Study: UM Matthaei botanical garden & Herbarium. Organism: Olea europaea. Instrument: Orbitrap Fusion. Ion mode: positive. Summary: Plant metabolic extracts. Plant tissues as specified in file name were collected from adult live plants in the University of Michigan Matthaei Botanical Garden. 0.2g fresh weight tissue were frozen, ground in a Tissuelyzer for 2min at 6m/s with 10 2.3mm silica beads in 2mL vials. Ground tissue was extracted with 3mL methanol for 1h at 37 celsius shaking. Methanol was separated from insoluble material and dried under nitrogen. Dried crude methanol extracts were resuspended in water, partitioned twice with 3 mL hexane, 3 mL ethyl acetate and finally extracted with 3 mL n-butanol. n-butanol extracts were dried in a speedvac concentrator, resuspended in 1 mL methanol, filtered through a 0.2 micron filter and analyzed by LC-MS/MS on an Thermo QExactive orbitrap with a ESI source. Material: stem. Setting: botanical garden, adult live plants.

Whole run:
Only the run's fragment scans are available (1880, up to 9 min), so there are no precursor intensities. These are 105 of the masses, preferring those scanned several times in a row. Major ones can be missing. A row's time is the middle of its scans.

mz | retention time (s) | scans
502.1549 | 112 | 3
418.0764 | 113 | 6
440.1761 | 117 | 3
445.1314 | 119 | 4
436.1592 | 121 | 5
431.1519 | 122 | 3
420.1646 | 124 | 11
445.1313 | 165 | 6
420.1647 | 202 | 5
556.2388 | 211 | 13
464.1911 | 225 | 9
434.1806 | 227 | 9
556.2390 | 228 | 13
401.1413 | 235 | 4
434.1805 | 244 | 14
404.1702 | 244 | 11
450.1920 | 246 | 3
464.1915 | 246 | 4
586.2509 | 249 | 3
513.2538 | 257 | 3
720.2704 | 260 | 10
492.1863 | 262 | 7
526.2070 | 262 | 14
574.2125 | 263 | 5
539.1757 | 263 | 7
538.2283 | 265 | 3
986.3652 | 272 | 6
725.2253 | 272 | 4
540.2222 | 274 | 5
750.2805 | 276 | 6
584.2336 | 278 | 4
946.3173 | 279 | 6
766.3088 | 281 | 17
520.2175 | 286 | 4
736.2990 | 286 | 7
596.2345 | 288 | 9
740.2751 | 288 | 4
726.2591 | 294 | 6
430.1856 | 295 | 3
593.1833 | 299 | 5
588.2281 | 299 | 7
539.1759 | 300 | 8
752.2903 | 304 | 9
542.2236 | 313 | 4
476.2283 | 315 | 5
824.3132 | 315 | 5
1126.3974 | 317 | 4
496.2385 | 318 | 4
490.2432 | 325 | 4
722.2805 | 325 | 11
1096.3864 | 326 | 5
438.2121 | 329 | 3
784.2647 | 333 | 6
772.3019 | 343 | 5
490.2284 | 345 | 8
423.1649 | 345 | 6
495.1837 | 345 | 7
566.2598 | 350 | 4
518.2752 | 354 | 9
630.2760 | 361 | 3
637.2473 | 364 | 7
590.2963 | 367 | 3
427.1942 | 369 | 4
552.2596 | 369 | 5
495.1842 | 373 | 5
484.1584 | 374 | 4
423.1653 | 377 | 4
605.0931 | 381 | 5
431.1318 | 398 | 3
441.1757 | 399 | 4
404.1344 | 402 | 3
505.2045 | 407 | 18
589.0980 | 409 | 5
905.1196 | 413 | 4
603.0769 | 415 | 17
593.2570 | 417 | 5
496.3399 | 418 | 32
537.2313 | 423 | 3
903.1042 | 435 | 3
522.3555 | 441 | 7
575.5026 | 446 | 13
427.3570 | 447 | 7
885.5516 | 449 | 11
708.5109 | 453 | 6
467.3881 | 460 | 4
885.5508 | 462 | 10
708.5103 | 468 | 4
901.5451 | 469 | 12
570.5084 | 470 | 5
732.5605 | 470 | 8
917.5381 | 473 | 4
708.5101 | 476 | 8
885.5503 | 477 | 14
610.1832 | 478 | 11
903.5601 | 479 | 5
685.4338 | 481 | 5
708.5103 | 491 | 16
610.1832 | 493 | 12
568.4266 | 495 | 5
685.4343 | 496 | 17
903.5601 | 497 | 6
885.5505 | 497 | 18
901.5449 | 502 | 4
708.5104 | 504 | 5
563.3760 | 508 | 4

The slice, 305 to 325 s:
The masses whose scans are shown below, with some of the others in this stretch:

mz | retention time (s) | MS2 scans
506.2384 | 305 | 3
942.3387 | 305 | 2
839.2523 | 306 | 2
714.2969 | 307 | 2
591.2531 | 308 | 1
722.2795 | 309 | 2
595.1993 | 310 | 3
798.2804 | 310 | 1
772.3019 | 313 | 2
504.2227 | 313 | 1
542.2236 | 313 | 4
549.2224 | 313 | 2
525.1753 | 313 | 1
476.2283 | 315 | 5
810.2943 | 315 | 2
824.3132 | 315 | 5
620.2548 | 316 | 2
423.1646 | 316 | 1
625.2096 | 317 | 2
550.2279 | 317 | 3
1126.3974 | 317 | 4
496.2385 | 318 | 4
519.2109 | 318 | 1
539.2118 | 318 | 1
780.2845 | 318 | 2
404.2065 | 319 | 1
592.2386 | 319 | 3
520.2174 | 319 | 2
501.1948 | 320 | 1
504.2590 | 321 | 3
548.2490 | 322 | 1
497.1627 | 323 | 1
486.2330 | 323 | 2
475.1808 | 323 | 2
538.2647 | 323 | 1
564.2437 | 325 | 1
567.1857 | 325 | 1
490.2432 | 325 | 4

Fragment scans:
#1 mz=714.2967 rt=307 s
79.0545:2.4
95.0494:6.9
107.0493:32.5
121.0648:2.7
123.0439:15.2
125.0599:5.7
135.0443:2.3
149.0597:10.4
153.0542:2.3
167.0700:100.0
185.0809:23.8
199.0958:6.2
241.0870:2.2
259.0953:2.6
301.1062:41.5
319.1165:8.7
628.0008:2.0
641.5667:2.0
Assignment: Ion C33H48NO16+, likely [M+NH4]+ of C33H44O16; structure open. A better scan would help confirm this. Confidence 0.86.
Peak formulas, by exact mass:
- m/z 95.0494 C6H7O+
- m/z 107.0493 C7H7O+
- m/z 123.0439 C7H7O2+
- m/z 125.0599 C7H9O2+
- m/z 149.0597 C9H9O2+
- m/z 167.0700 C9H11O3+
- m/z 185.0809 C9H13O4+
- m/z 199.0958 C10H15O4+
- m/z 301.1062 C17H17O5+
- m/z 319.1165 C17H19O6+

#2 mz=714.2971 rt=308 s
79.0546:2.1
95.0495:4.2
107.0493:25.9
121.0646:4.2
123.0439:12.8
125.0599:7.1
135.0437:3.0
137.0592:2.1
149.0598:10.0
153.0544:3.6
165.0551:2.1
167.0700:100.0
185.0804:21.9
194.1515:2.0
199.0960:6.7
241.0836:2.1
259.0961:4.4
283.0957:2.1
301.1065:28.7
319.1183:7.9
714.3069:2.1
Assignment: Ion C33H48NO16+, likely [M+NH4]+ of C33H44O16; structure open. Confidence 0.87. Likely class: 2-arylbenzofuran flavonoids. A better scan would help confirm this.
Peak formulas, by exact mass:
- m/z 95.0495 C6H7O+
- m/z 107.0493 C7H7O+
- m/z 121.0646 C8H9O+
- m/z 123.0439 C7H7O2+
- m/z 125.0599 C7H9O2+
- m/z 149.0598 C9H9O2+
- m/z 167.0700 C9H11O3+
- m/z 185.0804 C9H13O4+
- m/z 199.0960 C10H15O4+
- m/z 259.0961 C15H15O4+
- m/z 301.1065 C17H17O5+
- m/z 319.1183 C17H19O6+

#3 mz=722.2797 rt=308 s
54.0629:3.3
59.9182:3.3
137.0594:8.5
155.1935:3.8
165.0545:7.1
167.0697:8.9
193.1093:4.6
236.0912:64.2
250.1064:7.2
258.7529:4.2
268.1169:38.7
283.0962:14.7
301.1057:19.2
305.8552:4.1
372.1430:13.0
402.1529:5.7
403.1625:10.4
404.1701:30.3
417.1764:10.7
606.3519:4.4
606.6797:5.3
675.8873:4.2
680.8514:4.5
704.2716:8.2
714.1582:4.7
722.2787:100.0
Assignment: Ranked ion formulas (unconfirmed): C38H44NO13+ 0.72. The first would be C38H43NO13 as [M+H]+. If C38H44NO13+: assigned ions: 704.2716 C38H42NO12+, 417.1764 C19H29O10+, 404.1701 C21H26NO7+, 402.1529 C21H24NO7+, 372.1430 C20H22NO6+, 301.1057 C17H17O5+, 283.0962 C17H15O4+, 268.1169 C13H18NO5+, 250.1064 C13H16NO4+, 236.0912 C12H14NO4+, 167.0697 C9H11O3+, 165.0545 C9H9O3+, 137.0594 C8H9O2+. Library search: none.

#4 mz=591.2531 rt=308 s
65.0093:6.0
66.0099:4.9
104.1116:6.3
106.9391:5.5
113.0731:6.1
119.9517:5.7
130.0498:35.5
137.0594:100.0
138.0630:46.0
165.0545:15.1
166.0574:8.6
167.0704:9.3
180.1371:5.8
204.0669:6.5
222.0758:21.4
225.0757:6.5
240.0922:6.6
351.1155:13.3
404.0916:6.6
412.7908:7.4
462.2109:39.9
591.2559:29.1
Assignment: Losses from the precursor: C5H7NO3 to 462.2109. Fragments with one fitting formula: 167.0704 C9H11O3+, 130.0498 C5H8NO3+. Formula: undetermined. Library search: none.

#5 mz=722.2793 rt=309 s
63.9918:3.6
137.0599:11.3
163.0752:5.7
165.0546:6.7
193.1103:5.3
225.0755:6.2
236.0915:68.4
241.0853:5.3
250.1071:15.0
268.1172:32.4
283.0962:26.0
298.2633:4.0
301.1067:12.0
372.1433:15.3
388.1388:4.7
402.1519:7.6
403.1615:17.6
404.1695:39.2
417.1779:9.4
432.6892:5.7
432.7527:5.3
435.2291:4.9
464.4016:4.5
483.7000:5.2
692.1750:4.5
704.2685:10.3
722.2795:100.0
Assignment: Losses from the precursor: H2O to 704.2685. Ranked ion formulas (unconfirmed): C38H44NO13+ 0.67. The first would be C38H43NO13 as [M+H]+. If C38H44NO13+: fragment formulas: 704.2685 C38H42NO12+, 404.1695 C21H26NO7+, 388.1388 C20H22NO7+, 372.1433 C20H22NO6+, 301.1067 C17H17O5+, 283.0962 C17H15O4+, 268.1172 C13H18NO5+, 250.1071 C13H16NO4+, 241.0853 C15H13O3+, 236.0915 C12H14NO4+, 225.0755 C11H13O5+, 165.0546 C9H9O3+, 163.0752 C10H11O2+, 137.0599 C8H9O2+. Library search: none.

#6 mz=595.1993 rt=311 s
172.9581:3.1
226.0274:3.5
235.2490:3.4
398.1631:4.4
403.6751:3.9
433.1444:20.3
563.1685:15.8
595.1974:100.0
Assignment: Tentative composition C26H36NaO14+. A better scan would help confirm this.

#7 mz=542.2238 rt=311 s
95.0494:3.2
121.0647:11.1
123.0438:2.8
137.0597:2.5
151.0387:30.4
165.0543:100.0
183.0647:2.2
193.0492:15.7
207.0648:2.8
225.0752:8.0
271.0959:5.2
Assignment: Tentatively Ligstroside, CC=C1C(OC2OC(CO)C(O)C(O)C2O)OC=C(C(=O)OC)C1CC(=O)OCCc1ccc(O)cc1 or a related isomer (C25H32O12, [M+NH4]+). Confidence 0.52. Likely class: Prenol lipids.
Structure candidates for C25H32O12 [M+NH4]+, most likely first:
- 24% Ligstroside, CC=C1C(OC2OC(CO)C(O)C(O)C2O)OC=C(C(=O)OC)C1CC(=O)OCCc1ccc(O)cc1
- 9% CC=C1C(OC2OC(CO)C(O)C(O)C2O)OC=C(C(=O)OC)C1CC(=O)Oc1ccc(CCO)cc1
- 67% none of these
Peak formulas, by exact mass:
- m/z 121.0647 C8H9O+
- m/z 151.0387 C8H7O3+
- m/z 165.0543 C9H9O3+
- m/z 193.0492 C10H9O4+
- m/z 225.0752 C11H13O5+
- m/z 271.0959 C16H15O4+

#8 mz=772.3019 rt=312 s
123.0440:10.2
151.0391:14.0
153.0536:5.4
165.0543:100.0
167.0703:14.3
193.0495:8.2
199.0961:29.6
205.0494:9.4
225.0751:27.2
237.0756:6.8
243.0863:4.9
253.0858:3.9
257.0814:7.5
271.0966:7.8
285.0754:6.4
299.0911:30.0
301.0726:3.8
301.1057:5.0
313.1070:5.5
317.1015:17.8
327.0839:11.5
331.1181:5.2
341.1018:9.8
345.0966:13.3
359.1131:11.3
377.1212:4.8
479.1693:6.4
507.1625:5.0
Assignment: Ion C35H50NO18+, likely [M+NH4]+ of C35H46O18; structure open. Confidence 0.75.
Structure candidates for C35H46O18 [M+NH4]+, most likely first:
- 12% CC=C1C(OC2OC(CO)C(O)C(O)C2O)OC=C(C(=O)OC)C1CC(=O)OCC1OC(Oc2cc(CC=C(C)C)c(O)cc2C=O)C(O)C(O)C1O (in silico)
- 88% none of these
Peak formulas, by exact mass:
- m/z 123.0440 C7H7O2+
- m/z 151.0391 C8H7O3+
- m/z 153.0536 C8H9O3+
- m/z 165.0543 C9H9O3+
- m/z 167.0703 C9H11O3+
- m/z 193.0495 C10H9O4+
- m/z 199.0961 C10H15O4+
- m/z 205.0494 C11H9O4+
- m/z 225.0751 C11H13O5+
- m/z 237.0756 C12H13O5+
- m/z 243.0863 C11H15O6+
- m/z 257.0814 C15H13O4+
- m/z 271.0966 C16H15O4+
- m/z 285.0754 C16H13O5+
- m/z 299.0911 C17H15O5+
- m/z 301.1057 C17H17O5+
- m/z 313.1070 C18H17O5+
- m/z 317.1015 C17H17O6+
- m/z 331.1181 C18H19O6+
- m/z 341.1018 C19H17O6+
- m/z 345.0966 C18H17O7+
- m/z 359.1131 C19H19O7+
- m/z 377.1212 C19H21O8+

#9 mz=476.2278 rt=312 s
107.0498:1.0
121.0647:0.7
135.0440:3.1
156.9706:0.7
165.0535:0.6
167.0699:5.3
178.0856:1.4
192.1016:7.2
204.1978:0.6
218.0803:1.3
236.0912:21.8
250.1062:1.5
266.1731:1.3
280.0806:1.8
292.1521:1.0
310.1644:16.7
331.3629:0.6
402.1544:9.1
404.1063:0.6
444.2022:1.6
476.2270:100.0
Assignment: Ranked ion formulas (unconfirmed): C25H34NO8+ 0.76. If C25H34NO8+: assigned product ions: 444.2022 C24H30NO7+, 402.1544 C21H24NO7+, 310.1644 C16H24NO5+, 280.0806 C13H14NO6+, 250.1062 C13H16NO4+, 236.0912 C12H14NO4+, 218.0803 C12H12NO3+, 192.1016 C11H14NO2+, 178.0856 C10H12NO2+, 167.0699 C9H11O3+, 135.0440 C8H7O2+, 107.0498 C7H7O+. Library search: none.

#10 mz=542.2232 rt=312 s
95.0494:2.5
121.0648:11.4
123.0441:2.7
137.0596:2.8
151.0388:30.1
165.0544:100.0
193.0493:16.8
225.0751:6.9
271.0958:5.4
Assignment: Tentatively Ligstroside, CC=C1C(OC2OC(CO)C(O)C(O)C2O)OC=C(C(=O)OC)C1CC(=O)OCCc1ccc(O)cc1 or a related isomer (C25H32O12, [M+NH4]+). Confidence 0.52.
Structure candidates for C25H32O12 [M+NH4]+, most likely first:
- 24% Ligstroside, CC=C1C(OC2OC(CO)C(O)C(O)C2O)OC=C(C(=O)OC)C1CC(=O)OCCc1ccc(O)cc1
- 9% CC=C1C(OC2OC(CO)C(O)C(O)C2O)OC=C(C(=O)OC)C1CC(=O)Oc1ccc(CCO)cc1
- 67% none of these
Peak formulas, by exact mass:
- m/z 121.0648 C8H9O+
- m/z 151.0388 C8H7O3+
- m/z 165.0544 C9H9O3+
- m/z 193.0493 C10H9O4+
- m/z 225.0751 C11H13O5+
- m/z 271.0958 C16H15O4+

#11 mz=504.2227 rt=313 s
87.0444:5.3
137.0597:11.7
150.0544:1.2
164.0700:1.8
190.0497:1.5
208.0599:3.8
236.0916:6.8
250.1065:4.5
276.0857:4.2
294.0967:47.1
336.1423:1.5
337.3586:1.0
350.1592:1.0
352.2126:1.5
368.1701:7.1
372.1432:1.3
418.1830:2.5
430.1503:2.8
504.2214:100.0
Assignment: Ranked ion formulas (unconfirmed): C26H34NO9+ 0.85. If C26H34NO9+: fragment formulas: 430.1503 C22H24NO8+, 368.1701 C18H26NO7+, 294.0967 C14H16NO6+, 276.0857 C14H14NO5+, 250.1065 C13H16NO4+, 236.0916 C12H14NO4+, 208.0599 C10H10NO4+, 137.0597 C8H9O2+, 87.0444 C4H7O2+. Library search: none.

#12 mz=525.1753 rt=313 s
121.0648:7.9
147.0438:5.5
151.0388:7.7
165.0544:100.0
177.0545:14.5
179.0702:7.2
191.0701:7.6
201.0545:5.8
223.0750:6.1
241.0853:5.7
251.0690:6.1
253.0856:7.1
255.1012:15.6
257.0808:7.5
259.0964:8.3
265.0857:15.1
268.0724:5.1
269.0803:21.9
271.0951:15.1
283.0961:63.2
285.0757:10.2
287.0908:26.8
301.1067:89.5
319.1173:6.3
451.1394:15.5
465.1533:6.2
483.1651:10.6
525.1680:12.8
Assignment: Tentative composition C28H29O10+. Confidence 0.74.
Peak formulas, by exact mass:
- m/z 121.0648 C8H9O+
- m/z 147.0438 C9H7O2+
- m/z 151.0388 C8H7O3+
- m/z 165.0544 C9H9O3+
- m/z 177.0545 C10H9O3+
- m/z 179.0702 C10H11O3+
- m/z 191.0701 C11H11O3+
- m/z 201.0545 C12H9O3+
- m/z 223.0750 C15H11O2+
- m/z 241.0853 C15H13O3+
- m/z 251.0690 C16H11O3+
- m/z 253.0856 C16H13O3+
- m/z 255.1012 C16H15O3+
- m/z 257.0808 C15H13O4+
- m/z 259.0964 C15H15O4+
- m/z 265.0857 C17H13O3+
- m/z 269.0803 C16H13O4+
- m/z 271.0951 C16H15O4+
- m/z 283.0961 C17H15O4+
- m/z 285.0757 C16H13O5+
- m/z 287.0908 C16H15O5+
- m/z 301.1067 C17H17O5+
- m/z 319.1173 C17H19O6+
- m/z 451.1394 C25H23O8+ loss of C3H6O2
- m/z 465.1533 C26H25O8+ loss of C2H4O2
- m/z 483.1651 C26H27O9+ loss of C2H2O

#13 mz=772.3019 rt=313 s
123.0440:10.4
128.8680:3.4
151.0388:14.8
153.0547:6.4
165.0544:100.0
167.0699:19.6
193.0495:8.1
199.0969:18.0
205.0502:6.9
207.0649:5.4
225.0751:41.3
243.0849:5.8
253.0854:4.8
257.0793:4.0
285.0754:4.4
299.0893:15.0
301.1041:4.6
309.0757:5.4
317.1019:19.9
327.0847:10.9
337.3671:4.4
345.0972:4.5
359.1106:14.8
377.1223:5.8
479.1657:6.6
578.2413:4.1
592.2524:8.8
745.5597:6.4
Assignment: Ion C35H50NO18+, likely [M+NH4]+ of C35H46O18; structure open. Confidence 0.76.
Structure candidates for C35H46O18 [M+NH4]+, most likely first:
- 12% CC=C1C(OC2OC(CO)C(O)C(O)C2O)OC=C(C(=O)OC)C1CC(=O)OCC1OC(Oc2cc(CC=C(C)C)c(O)cc2C=O)C(O)C(O)C1O (in silico)
- 88% none of these
Peak formulas, by exact mass:
- m/z 123.0440 C7H7O2+
- m/z 151.0388 C8H7O3+
- m/z 153.0547 C8H9O3+
- m/z 165.0544 C9H9O3+
- m/z 167.0699 C9H11O3+
- m/z 193.0495 C10H9O4+
- m/z 199.0969 C10H15O4+
- m/z 207.0649 C11H11O4+
- m/z 225.0751 C11H13O5+
- m/z 253.0854 C16H13O3+
- m/z 285.0754 C16H13O5+
- m/z 309.0757 C18H13O5+
- m/z 317.1019 C17H17O6+
- m/z 327.0847 C18H15O6+
- m/z 345.0972 C18H17O7+
- m/z 359.1106 C19H19O7+
- m/z 377.1223 C19H21O8+
- m/z 592.2524 C33H38NO9+

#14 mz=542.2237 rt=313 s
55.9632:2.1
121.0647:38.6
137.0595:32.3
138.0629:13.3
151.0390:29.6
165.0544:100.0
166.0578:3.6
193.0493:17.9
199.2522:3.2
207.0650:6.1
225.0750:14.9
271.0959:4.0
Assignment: Tentatively Ligstroside, CC=C1C(OC2OC(CO)C(O)C(O)C2O)OC=C(C(=O)OC)C1CC(=O)OCCc1ccc(O)cc1 or a related isomer (C25H32O12, [M+NH4]+). Confidence 0.52. Likely class: Prenol lipids.
Structure candidates for C25H32O12 [M+NH4]+, most likely first:
- 24% Ligstroside, CC=C1C(OC2OC(CO)C(O)C(O)C2O)OC=C(C(=O)OC)C1CC(=O)OCCc1ccc(O)cc1
- 9% CC=C1C(OC2OC(CO)C(O)C(O)C2O)OC=C(C(=O)OC)C1CC(=O)Oc1ccc(CCO)cc1
- 67% none of these
Peak formulas, by exact mass:
- m/z 121.0647 C8H9O+
- m/z 137.0595 C8H9O2+
- m/z 151.0390 C8H7O3+
- m/z 165.0544 C9H9O3+
- m/z 193.0493 C10H9O4+
- m/z 207.0650 C11H11O4+
- m/z 225.0750 C11H13O5+

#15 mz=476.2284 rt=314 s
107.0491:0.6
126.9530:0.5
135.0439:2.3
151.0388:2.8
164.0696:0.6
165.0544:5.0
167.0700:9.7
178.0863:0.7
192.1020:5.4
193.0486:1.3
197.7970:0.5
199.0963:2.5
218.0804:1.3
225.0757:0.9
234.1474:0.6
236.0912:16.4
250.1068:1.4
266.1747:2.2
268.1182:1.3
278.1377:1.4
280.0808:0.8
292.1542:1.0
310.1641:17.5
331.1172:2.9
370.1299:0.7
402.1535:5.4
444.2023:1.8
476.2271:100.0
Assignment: Losses from the precursor: CH4O to 444.2023. Ranked ion formulas (unconfirmed): C25H34NO8+ 0.52. If C25H34NO8+: assigned product ions: 444.2023 C24H30NO7+, 402.1535 C21H24NO7+, 331.1172 C18H19O6+, 310.1641 C16H24NO5+, 292.1542 C16H22NO4+, 280.0808 C13H14NO6+, 278.1377 C15H20NO4+, 268.1182 C13H18NO5+, 266.1747 C15H24NO3+, 250.1068 C13H16NO4+, 236.0912 C12H14NO4+, 225.0757 C11H13O5+, 218.0804 C12H12NO3+, 199.0963 C10H15O4+, 193.0486 C10H9O4+, 192.1020 C11H14NO2+, 167.0700 C9H11O3+, 165.0544 C9H9O3+, 151.0388 C8H7O3+, 135.0439 C8H7O2+. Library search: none.

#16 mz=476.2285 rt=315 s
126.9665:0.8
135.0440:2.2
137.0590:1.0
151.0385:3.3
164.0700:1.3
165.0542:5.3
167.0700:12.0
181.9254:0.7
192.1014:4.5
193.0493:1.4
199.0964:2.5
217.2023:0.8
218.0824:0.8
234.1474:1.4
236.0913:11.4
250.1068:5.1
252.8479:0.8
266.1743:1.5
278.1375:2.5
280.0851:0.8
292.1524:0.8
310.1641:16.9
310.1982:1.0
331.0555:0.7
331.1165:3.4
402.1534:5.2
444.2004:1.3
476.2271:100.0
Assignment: Ranked ion formulas (unconfirmed): C25H34NO8+ 0.53. If C25H34NO8+: assigned ions: 444.2004 C24H30NO7+, 402.1534 C21H24NO7+, 331.1165 C18H19O6+, 310.1641 C16H24NO5+, 278.1375 C15H20NO4+, 266.1743 C15H24NO3+, 250.1068 C13H16NO4+, 236.0913 C12H14NO4+, 199.0964 C10H15O4+, 193.0493 C10H9O4+, 192.1014 C11H14NO2+, 167.0700 C9H11O3+, 165.0542 C9H9O3+, 164.0700 C9H10NO2+, 151.0385 C8H7O3+, 137.0590 C8H9O2+, 135.0440 C8H7O2+. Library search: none.

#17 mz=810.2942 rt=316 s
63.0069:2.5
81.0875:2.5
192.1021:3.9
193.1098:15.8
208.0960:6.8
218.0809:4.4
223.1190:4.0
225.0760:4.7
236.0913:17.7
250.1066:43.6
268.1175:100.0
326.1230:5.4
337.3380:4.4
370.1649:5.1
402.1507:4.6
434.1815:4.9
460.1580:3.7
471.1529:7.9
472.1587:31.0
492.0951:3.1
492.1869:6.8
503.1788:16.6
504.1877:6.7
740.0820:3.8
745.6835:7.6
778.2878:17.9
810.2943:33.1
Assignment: Tentative composition C39H49NNaO16+. Another ion of the same compound would help confirm this. Confidence 0.61.
Peak formulas, by exact mass:
- m/z 193.1098 C11H15NO2+•
- m/z 208.0960 C11H14NO3+
- m/z 218.0809 C12H12NO3+
- m/z 225.0760 C11H13O5+
- m/z 236.0913 C12H14NO4+
- m/z 250.1066 C13H16NO4+
- m/z 268.1175 C13H18NO5+
- m/z 326.1230 C15H20NO7+
- m/z 370.1649 C21H24NO5+
- m/z 402.1507 C19H25NNaO7+
- m/z 434.1815 C22H28NO8+
- m/z 492.1869 C24H30NO10+
- m/z 503.1788 C25H29NO10+•
- m/z 504.1877 C16H35NNaO15+
- m/z 810.2943 precursor

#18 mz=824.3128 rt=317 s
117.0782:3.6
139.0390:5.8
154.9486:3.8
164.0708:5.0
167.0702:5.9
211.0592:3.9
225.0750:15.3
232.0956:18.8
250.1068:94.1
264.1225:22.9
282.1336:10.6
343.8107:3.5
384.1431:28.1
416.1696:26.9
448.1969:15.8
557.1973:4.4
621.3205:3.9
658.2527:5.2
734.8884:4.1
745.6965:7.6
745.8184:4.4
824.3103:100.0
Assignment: Fragments with one fitting formula: 167.0702 C9H11O3+, 139.0390 C7H7O3+. Formula: undetermined. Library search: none.

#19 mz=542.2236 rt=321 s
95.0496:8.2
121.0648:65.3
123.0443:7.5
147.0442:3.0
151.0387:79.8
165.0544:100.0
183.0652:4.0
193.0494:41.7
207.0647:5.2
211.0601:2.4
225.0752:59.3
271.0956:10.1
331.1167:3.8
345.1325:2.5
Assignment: Tentatively Ligstroside, CC=C1C(OC2OC(CO)C(O)C(O)C2O)OC=C(C(=O)OC)C1CC(=O)OCCc1ccc(O)cc1 or a related isomer (C25H32O12, [M+NH4]+). Confidence 0.52. Likely class: Prenol lipids.
Structure candidates for C25H32O12 [M+NH4]+, most likely first:
- 24% Ligstroside, CC=C1C(OC2OC(CO)C(O)C(O)C2O)OC=C(C(=O)OC)C1CC(=O)OCCc1ccc(O)cc1
- 9% CC=C1C(OC2OC(CO)C(O)C(O)C2O)OC=C(C(=O)OC)C1CC(=O)Oc1ccc(CCO)cc1
- 67% none of these
Peak formulas, by exact mass:
- m/z 95.0496 C6H7O+
- m/z 121.0648 C8H9O+
- m/z 123.0443 C7H7O2+
- m/z 151.0387 C8H7O3+
- m/z 165.0544 C9H9O3+
- m/z 183.0652 C9H11O4+
- m/z 193.0494 C10H9O4+
- m/z 207.0647 C11H11O4+
- m/z 225.0752 C11H13O5+
- m/z 271.0956 C16H15O4+

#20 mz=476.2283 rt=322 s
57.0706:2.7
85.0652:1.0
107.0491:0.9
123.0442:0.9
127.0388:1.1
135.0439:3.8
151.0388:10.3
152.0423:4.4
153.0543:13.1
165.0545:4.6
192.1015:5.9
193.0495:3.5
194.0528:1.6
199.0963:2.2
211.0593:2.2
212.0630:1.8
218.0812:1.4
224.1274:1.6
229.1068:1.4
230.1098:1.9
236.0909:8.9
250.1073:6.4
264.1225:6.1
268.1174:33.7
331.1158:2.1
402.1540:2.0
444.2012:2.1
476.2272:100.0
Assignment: Tentative composition C25H34NO8+. Confidence 0.56.
Peak formulas, by exact mass:
- m/z 57.0706 C4H9+
- m/z 135.0439 C8H7O2+
- m/z 151.0388 C8H7O3+
- m/z 153.0543 C8H9O3+
- m/z 165.0545 C9H9O3+
- m/z 192.1015 C11H14NO2+
- m/z 193.0495 C10H9O4+
- m/z 199.0963 C10H15O4+
- m/z 211.0593 C10H11O5+
- m/z 218.0812 C12H12NO3+
- m/z 224.1274 C12H18NO3+
- m/z 229.1068 C11H17O5+
- m/z 236.0909 C12H14NO4+
- m/z 250.1073 C13H16NO4+
- m/z 264.1225 C14H18NO4+
- m/z 268.1174 C13H18NO5+
- m/z 331.1158 C18H19O6+
- m/z 402.1540 C21H24NO7+ loss of C4H10O
- m/z 444.2012 C24H30NO7+ loss of CH4O
- m/z 476.2272 precursor

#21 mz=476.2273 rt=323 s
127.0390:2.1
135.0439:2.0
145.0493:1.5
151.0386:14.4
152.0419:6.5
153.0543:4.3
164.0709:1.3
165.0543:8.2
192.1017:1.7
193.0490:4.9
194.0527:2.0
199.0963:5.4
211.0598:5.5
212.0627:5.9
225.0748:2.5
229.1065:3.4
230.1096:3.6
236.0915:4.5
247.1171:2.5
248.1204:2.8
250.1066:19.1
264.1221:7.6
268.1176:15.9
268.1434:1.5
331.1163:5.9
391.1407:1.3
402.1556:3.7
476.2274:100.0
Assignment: Tentative composition C25H34NO8+. Confidence 0.56.
Peak formulas, by exact mass:
- m/z 127.0390 C6H7O3+
- m/z 135.0439 C8H7O2+
- m/z 145.0493 C6H9O4+
- m/z 151.0386 C8H7O3+
- m/z 153.0543 C8H9O3+
- m/z 164.0709 C9H10NO2+
- m/z 165.0543 C9H9O3+
- m/z 192.1017 C11H14NO2+
- m/z 193.0490 C10H9O4+
- m/z 199.0963 C10H15O4+
- m/z 211.0598 C10H11O5+
- m/z 225.0748 C11H13O5+
- m/z 229.1065 C11H17O5+
- m/z 230.1096 C18H14+•
- m/z 236.0915 C12H14NO4+
- m/z 247.1171 C11H19O6+
- m/z 250.1066 C13H16NO4+
- m/z 264.1221 C14H18NO4+
- m/z 268.1176 C13H18NO5+
- m/z 331.1163 C18H19O6+
- m/z 402.1556 C21H24NO7+ loss of C4H10O
- m/z 476.2274 precursor

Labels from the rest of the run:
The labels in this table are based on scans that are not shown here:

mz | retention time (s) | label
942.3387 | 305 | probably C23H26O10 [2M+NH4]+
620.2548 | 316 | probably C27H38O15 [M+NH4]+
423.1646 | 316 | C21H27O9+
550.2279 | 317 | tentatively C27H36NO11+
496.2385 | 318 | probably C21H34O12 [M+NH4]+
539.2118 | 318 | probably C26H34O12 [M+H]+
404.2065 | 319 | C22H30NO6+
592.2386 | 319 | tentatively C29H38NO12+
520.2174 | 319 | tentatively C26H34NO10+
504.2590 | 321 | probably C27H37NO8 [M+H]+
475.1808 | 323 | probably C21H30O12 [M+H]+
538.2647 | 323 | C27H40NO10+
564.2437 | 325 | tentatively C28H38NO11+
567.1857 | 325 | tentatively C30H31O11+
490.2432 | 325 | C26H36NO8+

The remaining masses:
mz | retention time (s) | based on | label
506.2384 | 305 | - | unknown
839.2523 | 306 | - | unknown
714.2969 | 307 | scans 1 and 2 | probably C33H44O16 [M+NH4]+
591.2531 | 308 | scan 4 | unknown
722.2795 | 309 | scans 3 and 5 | unknown
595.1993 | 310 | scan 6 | tentatively C26H36NaO14+
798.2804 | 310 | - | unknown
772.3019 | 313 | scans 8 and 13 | probably C35H46O18 [M+NH4]+
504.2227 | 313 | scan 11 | unknown
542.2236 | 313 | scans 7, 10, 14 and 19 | tentatively Ligstroside or an isomer, C25H32O12 [M+NH4]+
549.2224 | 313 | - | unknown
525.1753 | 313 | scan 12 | tentatively C28H29O10+
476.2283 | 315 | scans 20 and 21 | tentatively C25H34NO8+
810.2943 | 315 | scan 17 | tentatively C39H49NNaO16+
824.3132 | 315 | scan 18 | unknown
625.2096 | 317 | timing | probably [M+Na]+ of the molecule that gives 620.2548 (C27H38O15)
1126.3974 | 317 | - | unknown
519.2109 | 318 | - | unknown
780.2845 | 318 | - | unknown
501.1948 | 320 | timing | probably [M+Na]+ of the molecule that gives 496.2385 (C21H34O12)
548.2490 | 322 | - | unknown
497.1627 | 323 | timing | probably [M+Na]+ of the molecule that gives 475.1808 (C21H30O12)
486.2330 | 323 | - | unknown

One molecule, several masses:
- At 316 s, 2 masses probably come from one molecule, C27H38O15: 620.2548 [M+NH4]+ and 625.2096 [M+Na]+.
- At 318 s, 2 masses probably come from one molecule, C21H34O12: 496.2385 [M+NH4]+ and 501.1948 [M+Na]+.
- At 323 s, 2 masses probably come from one molecule, C21H30O12: 475.1808 [M+H]+ and 497.1627 [M+Na]+.